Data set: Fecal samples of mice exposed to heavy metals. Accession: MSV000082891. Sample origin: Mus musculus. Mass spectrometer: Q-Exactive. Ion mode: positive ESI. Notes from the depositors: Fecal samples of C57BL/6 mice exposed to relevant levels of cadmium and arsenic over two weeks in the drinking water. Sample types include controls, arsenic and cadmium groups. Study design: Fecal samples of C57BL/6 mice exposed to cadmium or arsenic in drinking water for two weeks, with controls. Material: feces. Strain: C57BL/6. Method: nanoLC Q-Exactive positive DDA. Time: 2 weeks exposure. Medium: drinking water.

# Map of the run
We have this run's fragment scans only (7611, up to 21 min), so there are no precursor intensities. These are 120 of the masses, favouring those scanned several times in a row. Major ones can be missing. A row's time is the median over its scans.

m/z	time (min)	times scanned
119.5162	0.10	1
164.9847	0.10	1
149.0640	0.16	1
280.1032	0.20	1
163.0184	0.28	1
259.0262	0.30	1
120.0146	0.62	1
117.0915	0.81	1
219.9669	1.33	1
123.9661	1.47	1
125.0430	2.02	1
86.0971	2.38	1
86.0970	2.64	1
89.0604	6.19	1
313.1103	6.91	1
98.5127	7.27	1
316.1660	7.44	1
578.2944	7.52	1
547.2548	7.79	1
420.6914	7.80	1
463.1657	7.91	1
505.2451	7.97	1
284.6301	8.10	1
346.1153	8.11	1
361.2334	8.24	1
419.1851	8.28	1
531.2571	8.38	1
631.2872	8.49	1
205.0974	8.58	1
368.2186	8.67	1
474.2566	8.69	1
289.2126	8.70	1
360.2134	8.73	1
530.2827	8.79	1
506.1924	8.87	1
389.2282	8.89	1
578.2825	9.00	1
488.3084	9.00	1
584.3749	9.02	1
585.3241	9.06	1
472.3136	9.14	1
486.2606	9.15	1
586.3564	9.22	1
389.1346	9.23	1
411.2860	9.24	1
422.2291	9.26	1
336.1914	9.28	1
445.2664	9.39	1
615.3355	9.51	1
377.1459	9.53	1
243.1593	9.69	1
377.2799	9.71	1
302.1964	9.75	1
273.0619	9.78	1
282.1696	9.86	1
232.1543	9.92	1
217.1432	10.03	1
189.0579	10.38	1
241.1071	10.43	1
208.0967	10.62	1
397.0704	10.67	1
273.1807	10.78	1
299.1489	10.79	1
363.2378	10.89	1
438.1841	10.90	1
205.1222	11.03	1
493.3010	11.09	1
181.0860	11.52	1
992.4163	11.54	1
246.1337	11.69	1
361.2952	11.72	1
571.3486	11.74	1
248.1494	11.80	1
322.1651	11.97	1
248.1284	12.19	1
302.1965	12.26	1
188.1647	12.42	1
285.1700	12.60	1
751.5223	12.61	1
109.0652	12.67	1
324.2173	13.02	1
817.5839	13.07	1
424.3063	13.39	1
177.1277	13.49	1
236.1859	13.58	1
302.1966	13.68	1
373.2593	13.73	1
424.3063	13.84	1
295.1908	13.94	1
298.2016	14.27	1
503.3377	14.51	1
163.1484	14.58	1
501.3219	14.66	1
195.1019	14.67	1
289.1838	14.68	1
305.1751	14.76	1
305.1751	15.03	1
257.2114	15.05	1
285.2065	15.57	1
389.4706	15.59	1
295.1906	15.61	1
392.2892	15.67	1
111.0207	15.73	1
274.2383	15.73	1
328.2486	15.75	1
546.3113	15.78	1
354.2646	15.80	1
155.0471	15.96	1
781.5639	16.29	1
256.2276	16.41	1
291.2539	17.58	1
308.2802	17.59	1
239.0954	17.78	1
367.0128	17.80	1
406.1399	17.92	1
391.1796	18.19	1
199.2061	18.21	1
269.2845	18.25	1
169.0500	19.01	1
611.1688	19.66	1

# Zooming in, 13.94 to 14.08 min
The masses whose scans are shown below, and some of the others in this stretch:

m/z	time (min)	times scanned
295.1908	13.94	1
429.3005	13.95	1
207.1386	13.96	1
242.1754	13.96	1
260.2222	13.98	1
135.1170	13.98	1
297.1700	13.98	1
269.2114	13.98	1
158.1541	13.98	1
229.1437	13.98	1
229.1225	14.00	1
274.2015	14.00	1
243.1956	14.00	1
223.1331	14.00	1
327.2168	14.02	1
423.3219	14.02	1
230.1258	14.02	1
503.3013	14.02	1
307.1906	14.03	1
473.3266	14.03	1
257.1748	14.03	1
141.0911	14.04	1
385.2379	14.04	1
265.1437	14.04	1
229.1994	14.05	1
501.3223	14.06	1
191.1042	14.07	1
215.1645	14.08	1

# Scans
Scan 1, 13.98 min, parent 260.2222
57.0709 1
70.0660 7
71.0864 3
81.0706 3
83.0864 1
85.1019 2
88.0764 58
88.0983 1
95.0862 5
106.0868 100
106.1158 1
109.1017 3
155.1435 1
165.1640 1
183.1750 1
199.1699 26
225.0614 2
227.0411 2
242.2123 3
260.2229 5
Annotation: [M+H]+ of C14H29NO3, probably N,N-bis(2-hydroxyethyl)decanamide, CCCCCCCCCC(=O)N(CCO)CCO. Confidence 0.77. Likely class: Fatty Acyls.
Chance of each structure for C14H29NO3 [M+H]+:
N,N-bis(2-hydroxyethyl)decanamide, CCCCCCCCCC(=O)N(CCO)CCO, p=0.77
not listed, p=0.23
Peak formulas, by exact mass:
260.2229 = precursor
199.1699 = C12H23O2+ (C2H7NO lost)
106.0868 = C4H12NO2+ from *N(CCO)CCO
95.0862 = C7H11+
88.0764 = C4H10NO+ (C10H20O2 lost)
70.0660 = C4H8N+ (C10H22O3 lost)

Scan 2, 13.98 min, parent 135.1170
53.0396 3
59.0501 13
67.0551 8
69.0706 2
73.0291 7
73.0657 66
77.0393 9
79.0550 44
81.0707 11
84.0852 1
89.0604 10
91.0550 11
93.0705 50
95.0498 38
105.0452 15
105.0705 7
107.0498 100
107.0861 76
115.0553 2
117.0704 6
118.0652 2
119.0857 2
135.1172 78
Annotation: Composition C10H15+; not identified further.

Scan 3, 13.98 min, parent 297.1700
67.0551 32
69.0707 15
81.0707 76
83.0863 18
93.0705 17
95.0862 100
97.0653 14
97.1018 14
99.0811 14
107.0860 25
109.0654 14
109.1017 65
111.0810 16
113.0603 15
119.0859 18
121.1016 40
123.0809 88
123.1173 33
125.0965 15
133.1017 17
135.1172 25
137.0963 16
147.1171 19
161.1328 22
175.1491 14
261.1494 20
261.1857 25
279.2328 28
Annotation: Composition C16H25O5+; not identified further. This scan alone may not settle the call. Confidence 0.91.
Peak formulas, by exact mass:
261.1494 = C16H21O3+ (2 H2O lost)
175.1491 = C13H19+ (C3H6O5 lost)
161.1328 = C12H17+ (C4H8O5 lost)
147.1171 = C11H15+ (C5H10O5 lost)
137.0963 = C9H13O+ (C7H12O4 lost)
135.1172 = C10H15+ (C6H10O5 lost)
133.1017 = C10H13+ (C6H12O5 lost)
125.0965 = C8H13O+ (C8H12O4 lost)
123.1173 = C9H15+ (C7H10O5 lost)
123.0809 = C8H11O+ (C8H14O4 lost)
121.1016 = C9H13+ (C7H12O5 lost)
119.0859 = C9H11+ (C7H14O5 lost)
113.0603 = C6H9O2+ (C10H16O3 lost)
111.0810 = C7H11O+ (C9H14O4 lost)
109.1017 = C8H13+ (C8H12O5 lost)
109.0654 = C7H9O+ (C9H16O4 lost)
107.0860 = C8H11+ (C8H14O5 lost)
99.0811 = C6H11O+ (C10H14O4 lost)
97.1018 = C7H13+
97.0653 = C6H9O+
95.0862 = C7H11+
93.0705 = C7H9+
83.0863 = C6H11+
81.0707 = C6H9+
69.0707 = C5H9+
67.0551 = C5H7+

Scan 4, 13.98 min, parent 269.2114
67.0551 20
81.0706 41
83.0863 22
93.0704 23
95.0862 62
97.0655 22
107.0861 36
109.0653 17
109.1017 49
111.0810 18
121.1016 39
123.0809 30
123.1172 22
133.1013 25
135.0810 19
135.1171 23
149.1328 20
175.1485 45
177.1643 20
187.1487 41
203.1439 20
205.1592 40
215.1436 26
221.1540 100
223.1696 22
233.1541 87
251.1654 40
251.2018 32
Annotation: Composition C16H29O3+; not identified further. Confidence 0.95.
Peak formulas, by exact mass:
251.2018 = C16H27O2+ (H2O lost)
223.1696 = C14H23O2+ (C2H6O lost)
221.1540 = C14H21O2+
205.1592 = C14H21O+
203.1439 = C14H19O+
187.1487 = C14H19+
177.1643 = C13H21+ (C3H8O3 lost)
175.1485 = C13H19+
149.1328 = C11H17+ (C5H12O3 lost)
135.1171 = C10H15+ (C6H14O3 lost)
135.0810 = C9H11O+
133.1013 = C10H13+
123.1172 = C9H15+ (C7H14O3 lost)
123.0809 = C8H11O+ (C8H18O2 lost)
121.1016 = C9H13+ (C7H16O3 lost)
111.0810 = C7H11O+ (C9H18O2 lost)
109.1017 = C8H13+ (C8H16O3 lost)
109.0653 = C7H9O+ (C9H20O2 lost)
107.0861 = C8H11+ (C8H18O3 lost)
97.0655 = C6H9O+ (C10H20O2 lost)
95.0862 = C7H11+ (C9H18O3 lost)
93.0704 = C7H9+ (C9H20O3 lost)
83.0863 = C6H11+ (C10H18O3 lost)
81.0706 = C6H9+ (C10H20O3 lost)
67.0551 = C5H7+

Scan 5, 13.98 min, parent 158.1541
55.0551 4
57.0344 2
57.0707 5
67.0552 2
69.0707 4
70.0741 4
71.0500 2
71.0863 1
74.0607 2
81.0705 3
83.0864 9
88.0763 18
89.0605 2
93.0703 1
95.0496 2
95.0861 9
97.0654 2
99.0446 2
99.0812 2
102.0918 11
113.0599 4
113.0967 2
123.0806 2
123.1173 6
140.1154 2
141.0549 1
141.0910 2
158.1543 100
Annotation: C9H20NO+; most likely C9H19NO as [M+H]+. No structure assigned. Confidence 0.84.
Chance of each structure for C9H19NO [M+H]+:
Nonanamide, CCCCCCCCC(N)=O, p=0.41
not listed, p=0.59
Peak formulas, by exact mass:
158.1543 = precursor
123.1173 = C9H15+ (H2O + NH3 lost)
113.0967 = C7H13O+ (C2H7N lost)
102.0918 = C5H12NO+ (C4H8 lost)
99.0812 = C6H11O+ (C3H9N lost)
95.0861 = C7H11+
88.0763 = C4H10NO+ (C5H10 lost)
83.0864 = C6H11+ (C3H9NO lost)
81.0705 = C6H9+
74.0607 = C3H8NO+ (C6H12 lost)
71.0863 = C5H11+ (C4H9NO lost)
71.0500 = C4H7O+ (C5H13N lost)
69.0707 = C5H9+ (C4H11NO lost)
67.0552 = C5H7+
57.0707 = C4H9+ (C5H11NO lost)
57.0344 = C3H5O+ (C6H15N lost)
55.0551 = C4H7+ (C5H13NO lost)

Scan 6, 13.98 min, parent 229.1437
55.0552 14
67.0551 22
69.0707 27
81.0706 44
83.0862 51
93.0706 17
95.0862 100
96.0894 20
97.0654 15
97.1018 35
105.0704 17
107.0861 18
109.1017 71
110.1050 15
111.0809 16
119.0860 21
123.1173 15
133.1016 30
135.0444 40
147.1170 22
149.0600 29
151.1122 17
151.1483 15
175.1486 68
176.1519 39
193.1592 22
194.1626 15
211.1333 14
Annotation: Probably FA 12:2;O2, C12H20O4, as [M+H]+. Confidence 0.74.
Peak formulas, by exact mass:
211.1333 = C12H19O3+ (H2O lost)
151.1483 = C11H19+ (CH2O4 lost)
151.1122 = C10H15O+ (C2H6O3 lost)
149.0600 = C9H9O2+
147.1170 = C11H15+
133.1016 = C10H13+
123.1173 = C9H15+ (C3H6O4 lost)
119.0860 = C9H11+
111.0809 = C7H11O+ (C5H10O3 lost)
109.1017 = C8H13+ (C4H8O4 lost)
107.0861 = C8H11+ (C4H10O4 lost)
105.0704 = C8H9+
97.1018 = C7H13+ (C5H8O4 lost)
97.0654 = C6H9O+ (C6H12O3 lost)
95.0862 = C7H11+ (C5H10O4 lost)
93.0706 = C7H9+ (C5H12O4 lost)
83.0862 = C6H11+ (C6H10O4 lost)
81.0706 = C6H9+ (C6H12O4 lost)
69.0707 = C5H9+ (C7H12O4 lost)
67.0551 = C5H7+ (C7H14O4 lost)
55.0552 = C4H7+ (C8H14O4 lost)

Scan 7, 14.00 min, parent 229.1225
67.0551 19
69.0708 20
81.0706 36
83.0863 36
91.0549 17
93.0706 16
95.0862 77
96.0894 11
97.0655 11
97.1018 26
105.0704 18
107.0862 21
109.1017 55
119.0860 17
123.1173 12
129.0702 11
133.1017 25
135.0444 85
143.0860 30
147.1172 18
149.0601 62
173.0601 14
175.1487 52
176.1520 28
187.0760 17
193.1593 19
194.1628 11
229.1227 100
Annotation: Composition C15H17O2+; not identified further. Confidence 0.99.
Peak formulas, by exact mass:
229.1227 = precursor
187.0760 = C12H11O2+ (C3H6 lost)
173.0601 = C11H9O2+ (C4H8 lost)
149.0601 = C9H9O2+ (C6H8 lost)
147.1172 = C11H15+ (C4H2O2 lost)
143.0860 = C11H11+ (C4H6O2 lost)
135.0444 = C8H7O2+ (C7H10 lost)
133.1017 = C10H13+ (C5H4O2 lost)
129.0702 = C10H9+ (C5H8O2 lost)
119.0860 = C9H11+ (C6H6O2 lost)
109.1017 = C8H13+ (C7H4O2 lost)
107.0862 = C8H11+ (C7H6O2 lost)
105.0704 = C8H9+ (C7H8O2 lost)
97.1018 = C7H13+ (C8H4O2 lost)
97.0655 = C6H9O+ (C9H8O lost)
95.0862 = C7H11+ (C8H6O2 lost)
93.0706 = C7H9+ (C8H8O2 lost)
91.0549 = C7H7+ (C8H10O2 lost)
83.0863 = C6H11+ (C9H6O2 lost)
81.0706 = C6H9+ (C9H8O2 lost)
69.0708 = C5H9+ (C10H8O2 lost)
67.0551 = C5H7+ (C10H10O2 lost)

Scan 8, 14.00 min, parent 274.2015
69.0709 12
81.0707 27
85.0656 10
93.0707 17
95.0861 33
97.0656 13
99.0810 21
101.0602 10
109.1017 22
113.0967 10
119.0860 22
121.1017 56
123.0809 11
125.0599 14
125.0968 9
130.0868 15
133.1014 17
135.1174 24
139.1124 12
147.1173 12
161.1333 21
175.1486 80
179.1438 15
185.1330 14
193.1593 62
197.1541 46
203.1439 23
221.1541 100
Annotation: C14H28NO4+; most likely C14H24O4 as [M+NH4]+. No structure assigned. Confidence 0.98.
Peak formulas, by exact mass:
221.1541 = C14H21O2+ (2 H2O + NH3 lost)
203.1439 = C14H19O+
197.1541 = C12H21O2+ (C2H7NO2 lost)
193.1593 = C13H21O+
185.1330 = C14H17+
179.1438 = C12H19O+
175.1486 = C13H19+
161.1333 = C12H17+
147.1173 = C11H15+
139.1124 = C9H15O+ (C5H13NO3 lost)
135.1174 = C10H15+
133.1014 = C10H13+
125.0968 = C8H13O+ (C6H15NO3 lost)
125.0599 = C7H9O2+
123.0809 = C8H11O+
121.1017 = C9H13+
119.0860 = C9H11+
113.0967 = C7H13O+ (C7H15NO3 lost)
109.1017 = C8H13+ (C6H15NO4 lost)
101.0602 = C5H9O2+ (C9H19NO2 lost)
99.0810 = C6H11O+ (C8H17NO3 lost)
97.0656 = C6H9O+ (C8H19NO3 lost)
95.0861 = C7H11+ (C7H17NO4 lost)
93.0707 = C7H9+
85.0656 = C5H9O+ (C9H19NO3 lost)
81.0707 = C6H9+ (C8H19NO4 lost)
69.0709 = C5H9+

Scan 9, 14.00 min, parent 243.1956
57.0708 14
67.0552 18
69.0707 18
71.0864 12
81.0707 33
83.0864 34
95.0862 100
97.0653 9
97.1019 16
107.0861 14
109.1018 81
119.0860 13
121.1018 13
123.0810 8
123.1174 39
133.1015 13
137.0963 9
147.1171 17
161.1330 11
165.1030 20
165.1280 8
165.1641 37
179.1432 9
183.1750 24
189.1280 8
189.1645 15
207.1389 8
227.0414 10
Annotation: Composition C14H27O3+; not identified further. Confidence 1.00.
Chance of each structure for C14H26O3 [M+H]+:
[(Z)-12-hydroxydodec-9-enyl] acetate, CC(=O)OCCCCCCCCC=CCCO, p=0.15
not listed, p=0.85
Peak formulas, by exact mass:
189.1645 = C14H21+ (3 H2O lost)
183.1750 = C12H23O+ (C2H4O2 lost)
179.1432 = C12H19O+
165.1641 = C12H21+ (C2H6O3 lost)
165.1280 = C11H17O+
161.1330 = C12H17+
147.1171 = C11H15+
133.1015 = C10H13+
123.1174 = C9H15+ (C5H12O3 lost)
123.0810 = C8H11O+
121.1018 = C9H13+
119.0860 = C9H11+
109.1018 = C8H13+ (C6H14O3 lost)
107.0861 = C8H11+
97.1019 = C7H13+ (C7H14O3 lost)
97.0653 = C6H9O+ (C8H18O2 lost)
95.0862 = C7H11+ (C7H16O3 lost)
83.0864 = C6H11+ (C8H16O3 lost)
81.0707 = C6H9+ (C8H18O3 lost)
71.0864 = C5H11+ (C9H16O3 lost)
69.0707 = C5H9+ (C9H18O3 lost)
67.0552 = C5H7+ (C9H20O3 lost)
57.0708 = C4H9+ (C10H18O3 lost)

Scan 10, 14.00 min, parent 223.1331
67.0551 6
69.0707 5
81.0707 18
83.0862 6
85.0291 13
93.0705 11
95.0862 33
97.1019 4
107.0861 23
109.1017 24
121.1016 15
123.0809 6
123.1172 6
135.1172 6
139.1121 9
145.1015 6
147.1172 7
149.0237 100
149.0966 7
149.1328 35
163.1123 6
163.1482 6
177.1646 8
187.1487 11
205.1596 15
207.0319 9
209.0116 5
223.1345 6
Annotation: C13H19O3+; most likely C13H18O3 as [M+H]+. No structure assigned. Confidence 0.73.
Peak formulas, by exact mass:
223.1345 = precursor
163.1123 = C11H15O+ (C2H4O2 lost)
149.1328 = C11H17+ (C2H2O3 lost)
149.0966 = C10H13O+ (C3H6O2 lost)
147.1172 = C11H15+ (C2H4O3 lost)
145.1015 = C11H13+ (C2H6O3 lost)
139.1121 = C9H15O+ (C4H4O2 lost)
135.1172 = C10H15+ (C3H4O3 lost)
123.1172 = C9H15+ (C4H4O3 lost)
123.0809 = C8H11O+ (C5H8O2 lost)
121.1016 = C9H13+ (C4H6O3 lost)
109.1017 = C8H13+ (C5H6O3 lost)
107.0861 = C8H11+ (C5H8O3 lost)
97.1019 = C7H13+ (C6H6O3 lost)
95.0862 = C7H11+ (C6H8O3 lost)
93.0705 = C7H9+ (C6H10O3 lost)
85.0291 = C4H5O2+ (C9H14O lost)
83.0862 = C6H11+ (C7H8O3 lost)
81.0707 = C6H9+ (C7H10O3 lost)
69.0707 = C5H9+ (C8H10O3 lost)
67.0551 = C5H7+ (C8H12O3 lost)

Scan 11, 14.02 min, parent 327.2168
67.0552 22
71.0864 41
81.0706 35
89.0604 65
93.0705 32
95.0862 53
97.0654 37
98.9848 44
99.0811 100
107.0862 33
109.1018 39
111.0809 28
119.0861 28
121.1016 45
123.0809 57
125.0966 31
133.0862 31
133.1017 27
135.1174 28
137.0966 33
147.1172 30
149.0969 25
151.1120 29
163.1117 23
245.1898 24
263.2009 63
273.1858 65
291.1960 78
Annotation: Best ion formula, uncertain: C18H31O5+. Confidence 0.87.
Peak formulas, by exact mass:
291.1960 = C18H27O3+ (2 H2O lost)
273.1858 = C18H25O2+ (3 H2O lost)
263.2009 = C17H27O2+ (CH2O2 + H2O lost)
163.1117 = C11H15O+ (C7H16O4 lost)
151.1120 = C10H15O+ (C8H16O4 lost)
149.0969 = C10H13O+ (C8H18O4 lost)
147.1172 = C11H15+ (C7H16O5 lost)
137.0966 = C9H13O+ (C9H18O4 lost)
135.1174 = C10H15+ (C8H16O5 lost)
133.1017 = C10H13+ (C8H18O5 lost)
125.0966 = C8H13O+
123.0809 = C8H11O+
121.1016 = C9H13+
119.0861 = C9H11+
111.0809 = C7H11O+
109.1018 = C8H13+
107.0862 = C8H11+
99.0811 = C6H11O+
97.0654 = C6H9O+
95.0862 = C7H11+
93.0705 = C7H9+
81.0706 = C6H9+
71.0864 = C5H11+
67.0552 = C5H7+

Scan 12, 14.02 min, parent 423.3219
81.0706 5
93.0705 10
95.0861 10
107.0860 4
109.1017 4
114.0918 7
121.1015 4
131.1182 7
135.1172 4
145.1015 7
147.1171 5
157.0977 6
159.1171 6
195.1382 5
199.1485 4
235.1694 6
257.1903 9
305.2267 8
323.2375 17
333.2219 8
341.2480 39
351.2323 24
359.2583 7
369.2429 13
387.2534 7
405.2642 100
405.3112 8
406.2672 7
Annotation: Best ion formula, uncertain: C24H43N2O4+. This scan alone may not settle the call. Much of the strong signal is not assigned to this ion.

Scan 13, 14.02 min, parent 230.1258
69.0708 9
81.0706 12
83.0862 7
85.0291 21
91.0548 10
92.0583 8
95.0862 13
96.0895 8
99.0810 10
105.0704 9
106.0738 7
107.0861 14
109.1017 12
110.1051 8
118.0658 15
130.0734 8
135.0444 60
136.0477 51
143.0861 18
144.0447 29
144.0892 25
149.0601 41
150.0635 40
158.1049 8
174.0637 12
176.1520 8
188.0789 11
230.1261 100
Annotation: Composition C15H17O2+; not identified further. The selected precursor is its M+1 isotope peak. Confidence 0.97.

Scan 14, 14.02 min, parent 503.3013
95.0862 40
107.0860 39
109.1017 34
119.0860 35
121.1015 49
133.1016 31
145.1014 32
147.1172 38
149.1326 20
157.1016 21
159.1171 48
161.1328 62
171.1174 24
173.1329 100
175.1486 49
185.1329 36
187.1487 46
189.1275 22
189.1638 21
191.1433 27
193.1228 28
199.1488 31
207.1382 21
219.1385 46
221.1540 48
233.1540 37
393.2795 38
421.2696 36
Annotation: C29H43O7+; most likely C29H42O7 as [M+H]+. No structure assigned. Confidence 0.87.
Peak formulas, by exact mass:
393.2795 = C27H37O2+ (C2H6O5 lost)
233.1540 = C15H21O2+
221.1540 = C14H21O2+
219.1385 = C14H19O2+
207.1382 = C13H19O2+
199.1488 = C15H19+
193.1228 = C12H17O2+
191.1433 = C13H19O+
189.1638 = C14H21+
189.1275 = C13H17O+
187.1487 = C14H19+
185.1329 = C14H17+
175.1486 = C13H19+
173.1329 = C13H17+
171.1174 = C13H15+
161.1328 = C12H17+
159.1171 = C12H15+
157.1016 = C12H13+
149.1326 = C11H17+
147.1172 = C11H15+
145.1014 = C11H13+
133.1016 = C10H13+
121.1015 = C9H13+
119.0860 = C9H11+
109.1017 = C8H13+
107.0860 = C8H11+
95.0862 = C7H11+

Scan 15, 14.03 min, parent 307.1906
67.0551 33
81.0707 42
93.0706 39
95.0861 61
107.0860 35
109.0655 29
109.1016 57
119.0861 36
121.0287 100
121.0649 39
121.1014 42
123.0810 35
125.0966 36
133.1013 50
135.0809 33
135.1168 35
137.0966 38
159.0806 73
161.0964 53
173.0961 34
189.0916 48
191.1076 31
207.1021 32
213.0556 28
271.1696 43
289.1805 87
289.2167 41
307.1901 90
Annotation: Composition C18H27O4+; not identified further. Confidence 0.94.
Peak formulas, by exact mass:
307.1901 = precursor
289.1805 = C18H25O3+ (H2O lost)
271.1696 = C18H23O2+ (2 H2O lost)
207.1021 = C12H15O3+ (C6H12O lost)
191.1076 = C12H15O2+ (C6H12O2 lost)
189.0916 = C12H13O2+ (C6H14O2 lost)
173.0961 = C12H13O+ (C6H14O3 lost)
161.0964 = C11H13O+ (C7H14O3 lost)
159.0806 = C11H11O+ (C7H16O3 lost)
137.0966 = C9H13O+ (C9H14O3 lost)
135.1168 = C10H15+ (C8H12O4 lost)
135.0809 = C9H11O+ (C9H16O3 lost)
133.1013 = C10H13+ (C8H14O4 lost)
125.0966 = C8H13O+ (C10H14O3 lost)
123.0810 = C8H11O+ (C10H16O3 lost)
121.1014 = C9H13+ (C9H14O4 lost)
121.0649 = C8H9O+ (C10H18O3 lost)
121.0287 = C7H5O2+ (C11H22O2 lost)
119.0861 = C9H11+ (C9H16O4 lost)
109.1016 = C8H13+ (C10H14O4 lost)
109.0655 = C7H9O+ (C11H18O3 lost)
107.0860 = C8H11+
95.0861 = C7H11+
93.0706 = C7H9+
81.0707 = C6H9+
67.0551 = C5H7+

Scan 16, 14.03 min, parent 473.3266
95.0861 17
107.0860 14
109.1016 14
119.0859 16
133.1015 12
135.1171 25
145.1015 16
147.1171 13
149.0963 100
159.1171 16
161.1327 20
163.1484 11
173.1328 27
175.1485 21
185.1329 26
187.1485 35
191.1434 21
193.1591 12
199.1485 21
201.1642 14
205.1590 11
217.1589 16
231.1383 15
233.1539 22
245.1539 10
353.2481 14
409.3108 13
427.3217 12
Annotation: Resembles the [M+H]+ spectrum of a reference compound (C=C(C)C1CCC2(C(=O)O)CCC3(C)C(CCC4C5(C)CCC(=O)C(C)(C)C5C(O)CC43C)C12, m/z 471.3469); the precursor differs by +O -CH2. That gives C29H44O5 ([M+H]+). The formula is firmer than the structure.
Peak formulas, by exact mass:
409.3108 = C28H41O2+ (CH2O2 + H2O lost)
233.1539 = C15H21O2+
217.1589 = C15H21O+
205.1590 = C14H21O+
201.1642 = C15H21+
199.1485 = C15H19+
193.1591 = C13H21O+
191.1434 = C13H19O+
187.1485 = C14H19+
185.1329 = C14H17+
175.1485 = C13H19+
173.1328 = C13H17+
163.1484 = C12H19+
161.1327 = C12H17+
159.1171 = C12H15+
149.0963 = C10H13O+
147.1171 = C11H15+
145.1015 = C11H13+
135.1171 = C10H15+
133.1015 = C10H13+
119.0859 = C9H11+
109.1016 = C8H13+
107.0860 = C8H11+
95.0861 = C7H11+

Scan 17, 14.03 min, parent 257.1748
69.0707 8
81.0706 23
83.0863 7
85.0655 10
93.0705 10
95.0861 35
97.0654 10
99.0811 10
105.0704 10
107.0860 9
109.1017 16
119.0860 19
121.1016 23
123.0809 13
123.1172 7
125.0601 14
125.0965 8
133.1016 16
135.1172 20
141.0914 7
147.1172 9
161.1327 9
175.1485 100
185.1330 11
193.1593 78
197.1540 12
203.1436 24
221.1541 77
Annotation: A weak lead: FA 14:2;O2, C14H24O4, [M+H]+. Confidence 0.64.
Peak formulas, by exact mass:
221.1541 = C14H21O2+ (2 H2O lost)
203.1436 = C14H19O+ (3 H2O lost)
197.1540 = C12H21O2+ (C2H4O2 lost)
193.1593 = C13H21O+ (CH2O2 + H2O lost)
185.1330 = C14H17+
175.1485 = C13H19+
161.1327 = C12H17+
147.1172 = C11H15+
141.0914 = C8H13O2+ (C6H12O2 lost)
135.1172 = C10H15+ (C4H10O4 lost)
133.1016 = C10H13+
125.0965 = C8H13O+ (C6H12O3 lost)
125.0601 = C7H9O2+ (C7H16O2 lost)
123.1172 = C9H15+ (C5H10O4 lost)
123.0809 = C8H11O+ (C6H14O3 lost)
121.1016 = C9H13+ (C5H12O4 lost)
119.0860 = C9H11+
109.1017 = C8H13+ (C6H12O4 lost)
107.0860 = C8H11+ (C6H14O4 lost)
105.0704 = C8H9+
99.0811 = C6H11O+ (C8H14O3 lost)
97.0654 = C6H9O+ (C8H16O3 lost)
95.0861 = C7H11+ (C7H14O4 lost)
93.0705 = C7H9+ (C7H16O4 lost)
85.0655 = C5H9O+ (C9H16O3 lost)
83.0863 = C6H11+ (C8H14O4 lost)
81.0706 = C6H9+ (C8H16O4 lost)
69.0707 = C5H9+ (C9H16O4 lost)

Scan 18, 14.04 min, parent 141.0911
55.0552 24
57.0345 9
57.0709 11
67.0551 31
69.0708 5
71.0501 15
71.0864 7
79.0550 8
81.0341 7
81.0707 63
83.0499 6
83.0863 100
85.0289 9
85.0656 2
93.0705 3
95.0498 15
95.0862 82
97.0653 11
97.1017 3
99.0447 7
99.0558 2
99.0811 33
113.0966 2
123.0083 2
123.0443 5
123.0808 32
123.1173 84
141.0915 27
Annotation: C8H13O2+; most likely C8H12O2 as [M+H]+. No structure assigned. Confidence 0.80.
Peak formulas, by exact mass:
141.0915 = precursor
123.0808 = C8H11O+ (H2O lost)
99.0811 = C6H11O+ (C2H2O lost)
99.0447 = C5H7O2+ (C3H6 lost)
97.0653 = C6H9O+ (C2H4O lost)
95.0862 = C7H11+ (CH2O2 lost)
95.0498 = C6H7O+ (C2H6O lost)
85.0289 = C4H5O2+ (C4H8 lost)
83.0863 = C6H11+ (C2H2O2 lost)
83.0499 = C5H7O+ (C3H6O lost)
81.0707 = C6H9+ (C2H4O2 lost)
81.0341 = C5H5O+ (C3H8O lost)
79.0550 = C6H7+ (C2H6O2 lost)
71.0864 = C5H11+ (C3H2O2 lost)
71.0501 = C4H7O+ (C4H6O lost)
69.0708 = C5H9+ (C3H4O2 lost)
67.0551 = C5H7+ (C3H6O2 lost)
57.0709 = C4H9+ (C4H4O2 lost)
57.0345 = C3H5O+ (C5H8O lost)
55.0552 = C4H7+ (C4H6O2 lost)

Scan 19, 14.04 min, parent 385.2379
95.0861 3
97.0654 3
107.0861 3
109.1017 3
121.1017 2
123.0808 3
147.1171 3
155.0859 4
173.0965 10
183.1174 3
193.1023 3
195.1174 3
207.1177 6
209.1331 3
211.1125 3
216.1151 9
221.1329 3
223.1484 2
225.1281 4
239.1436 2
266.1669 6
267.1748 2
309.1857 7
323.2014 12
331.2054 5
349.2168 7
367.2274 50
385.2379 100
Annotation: Composition C24H33O4+; not identified further. Confidence 0.99. Likely class: Steroids and steroid derivatives.
Peak formulas, by exact mass:
385.2379 = precursor
367.2274 = C24H31O3+ (H2O lost)
349.2168 = C24H29O2+ (2 H2O lost)
323.2014 = C22H27O2+ (C2H6O2 lost)
309.1857 = C21H25O2+ (C3H8O2 lost)
267.1748 = C19H23O+ (C5H10O3 lost)
266.1669 = C19H22O+•
239.1436 = C17H19O+ (C7H14O3 lost)
225.1281 = C16H17O+ (C8H16O3 lost)
223.1484 = C17H19+ (C7H14O4 lost)
221.1329 = C17H17+ (C7H16O4 lost)
216.1151 = C14H16O2+•
211.1125 = C15H15O+ (C9H18O3 lost)
209.1331 = C16H17+ (C8H16O4 lost)
207.1177 = C16H15+ (C8H18O4 lost)
195.1174 = C15H15+ (C9H18O4 lost)
193.1023 = C15H13+ (C9H20O4 lost)
183.1174 = C14H15+
173.0965 = C12H13O+
155.0859 = C12H11+
147.1171 = C11H15+
123.0808 = C8H11O+
121.1017 = C9H13+
109.1017 = C8H13+
107.0861 = C8H11+
97.0654 = C6H9O+
95.0861 = C7H11+

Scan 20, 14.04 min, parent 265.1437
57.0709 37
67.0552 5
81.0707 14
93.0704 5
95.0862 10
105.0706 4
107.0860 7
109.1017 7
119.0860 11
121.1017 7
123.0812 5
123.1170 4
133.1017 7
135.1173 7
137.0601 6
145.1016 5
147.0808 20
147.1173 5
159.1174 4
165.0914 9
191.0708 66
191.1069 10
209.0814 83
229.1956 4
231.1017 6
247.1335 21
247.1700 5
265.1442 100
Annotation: Composition C15H21O4+; not identified further. Confidence 1.00.
Peak formulas, by exact mass:
265.1442 = precursor
247.1335 = C15H19O3+ (H2O lost)
231.1017 = C14H15O3+
209.0814 = C11H13O4+ (C4H8 lost)
191.1069 = C12H15O2+ (C3H6O2 lost)
191.0708 = C11H11O3+ (C4H10O lost)
165.0914 = C10H13O2+ (C5H8O2 lost)
159.1174 = C12H15+ (C3H6O4 lost)
147.1173 = C11H15+ (C4H6O4 lost)
147.0808 = C10H11O+ (C5H10O3 lost)
145.1016 = C11H13+ (C4H8O4 lost)
137.0601 = C8H9O2+ (C7H12O2 lost)
135.1173 = C10H15+ (C5H6O4 lost)
133.1017 = C10H13+ (C5H8O4 lost)
123.1170 = C9H15+ (C6H6O4 lost)
123.0812 = C8H11O+ (C7H10O3 lost)
121.1017 = C9H13+ (C6H8O4 lost)
119.0860 = C9H11+ (C6H10O4 lost)
109.1017 = C8H13+ (C7H8O4 lost)
107.0860 = C8H11+ (C7H10O4 lost)
105.0706 = C8H9+ (C7H12O4 lost)
95.0862 = C7H11+ (C8H10O4 lost)
93.0704 = C7H9+ (C8H12O4 lost)
81.0707 = C6H9+ (C9H12O4 lost)
67.0552 = C5H7+ (C10H14O4 lost)
57.0709 = C4H9+

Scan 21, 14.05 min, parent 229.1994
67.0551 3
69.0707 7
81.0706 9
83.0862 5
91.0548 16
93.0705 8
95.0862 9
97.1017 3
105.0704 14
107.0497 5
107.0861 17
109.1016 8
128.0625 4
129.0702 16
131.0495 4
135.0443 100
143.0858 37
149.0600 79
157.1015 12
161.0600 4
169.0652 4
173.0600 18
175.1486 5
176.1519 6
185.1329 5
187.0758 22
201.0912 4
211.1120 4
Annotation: Composition C13H26NO2+; not identified further. The selected precursor is its M+1 isotope peak.

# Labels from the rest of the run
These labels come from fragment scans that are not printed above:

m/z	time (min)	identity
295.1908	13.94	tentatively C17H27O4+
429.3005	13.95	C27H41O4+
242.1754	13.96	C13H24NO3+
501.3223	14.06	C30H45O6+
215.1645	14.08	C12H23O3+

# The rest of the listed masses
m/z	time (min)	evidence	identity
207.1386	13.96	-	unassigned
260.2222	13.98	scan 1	likely N,N-bis(2-hydroxyethyl)decanamide, C14H29NO3 [M+H]+, usually a lab contaminant
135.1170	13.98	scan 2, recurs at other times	probably C10H15+ (perhaps background, or a peak's tail)
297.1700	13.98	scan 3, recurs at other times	probably C16H25O5+ (perhaps background, or a peak's tail)
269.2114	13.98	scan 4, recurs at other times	C16H29O3+ (perhaps background, or a peak's tail)
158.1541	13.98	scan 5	probably C9H19NO [M+H]+
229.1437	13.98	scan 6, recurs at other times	likely FA 12:2;O2, C12H20O4 [M+H]+ (perhaps background, or a peak's tail)
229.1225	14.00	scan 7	C15H17O2+
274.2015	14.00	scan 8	probably C14H24O4 [M+NH4]+
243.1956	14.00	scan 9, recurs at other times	C14H27O3+ (perhaps background, or a peak's tail)
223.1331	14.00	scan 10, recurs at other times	probably C13H18O3 [M+H]+ (perhaps background, or a peak's tail)
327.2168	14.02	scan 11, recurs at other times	tentatively C18H31O5+ (perhaps background, or a peak's tail)
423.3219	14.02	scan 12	tentatively C24H43N2O4+ (the spectrum may be mixed)
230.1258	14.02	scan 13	perhaps an isotope peak of C15H17O2+
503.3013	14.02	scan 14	probably C29H42O7 [M+H]+
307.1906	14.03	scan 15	C18H27O4+
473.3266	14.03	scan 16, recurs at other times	probably C29H44O5 [M+H]+ (perhaps background, or a peak's tail)
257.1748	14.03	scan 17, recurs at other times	tentatively FA 14:2;O2, C14H24O4 [M+H]+ (perhaps background, or a peak's tail)
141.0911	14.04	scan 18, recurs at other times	probably C8H12O2 [M+H]+ (perhaps background, or a peak's tail)
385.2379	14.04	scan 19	C24H33O4+
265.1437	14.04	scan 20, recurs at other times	C15H21O4+ (perhaps background, or a peak's tail)
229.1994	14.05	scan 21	perhaps an isotope peak of C13H26NO2+
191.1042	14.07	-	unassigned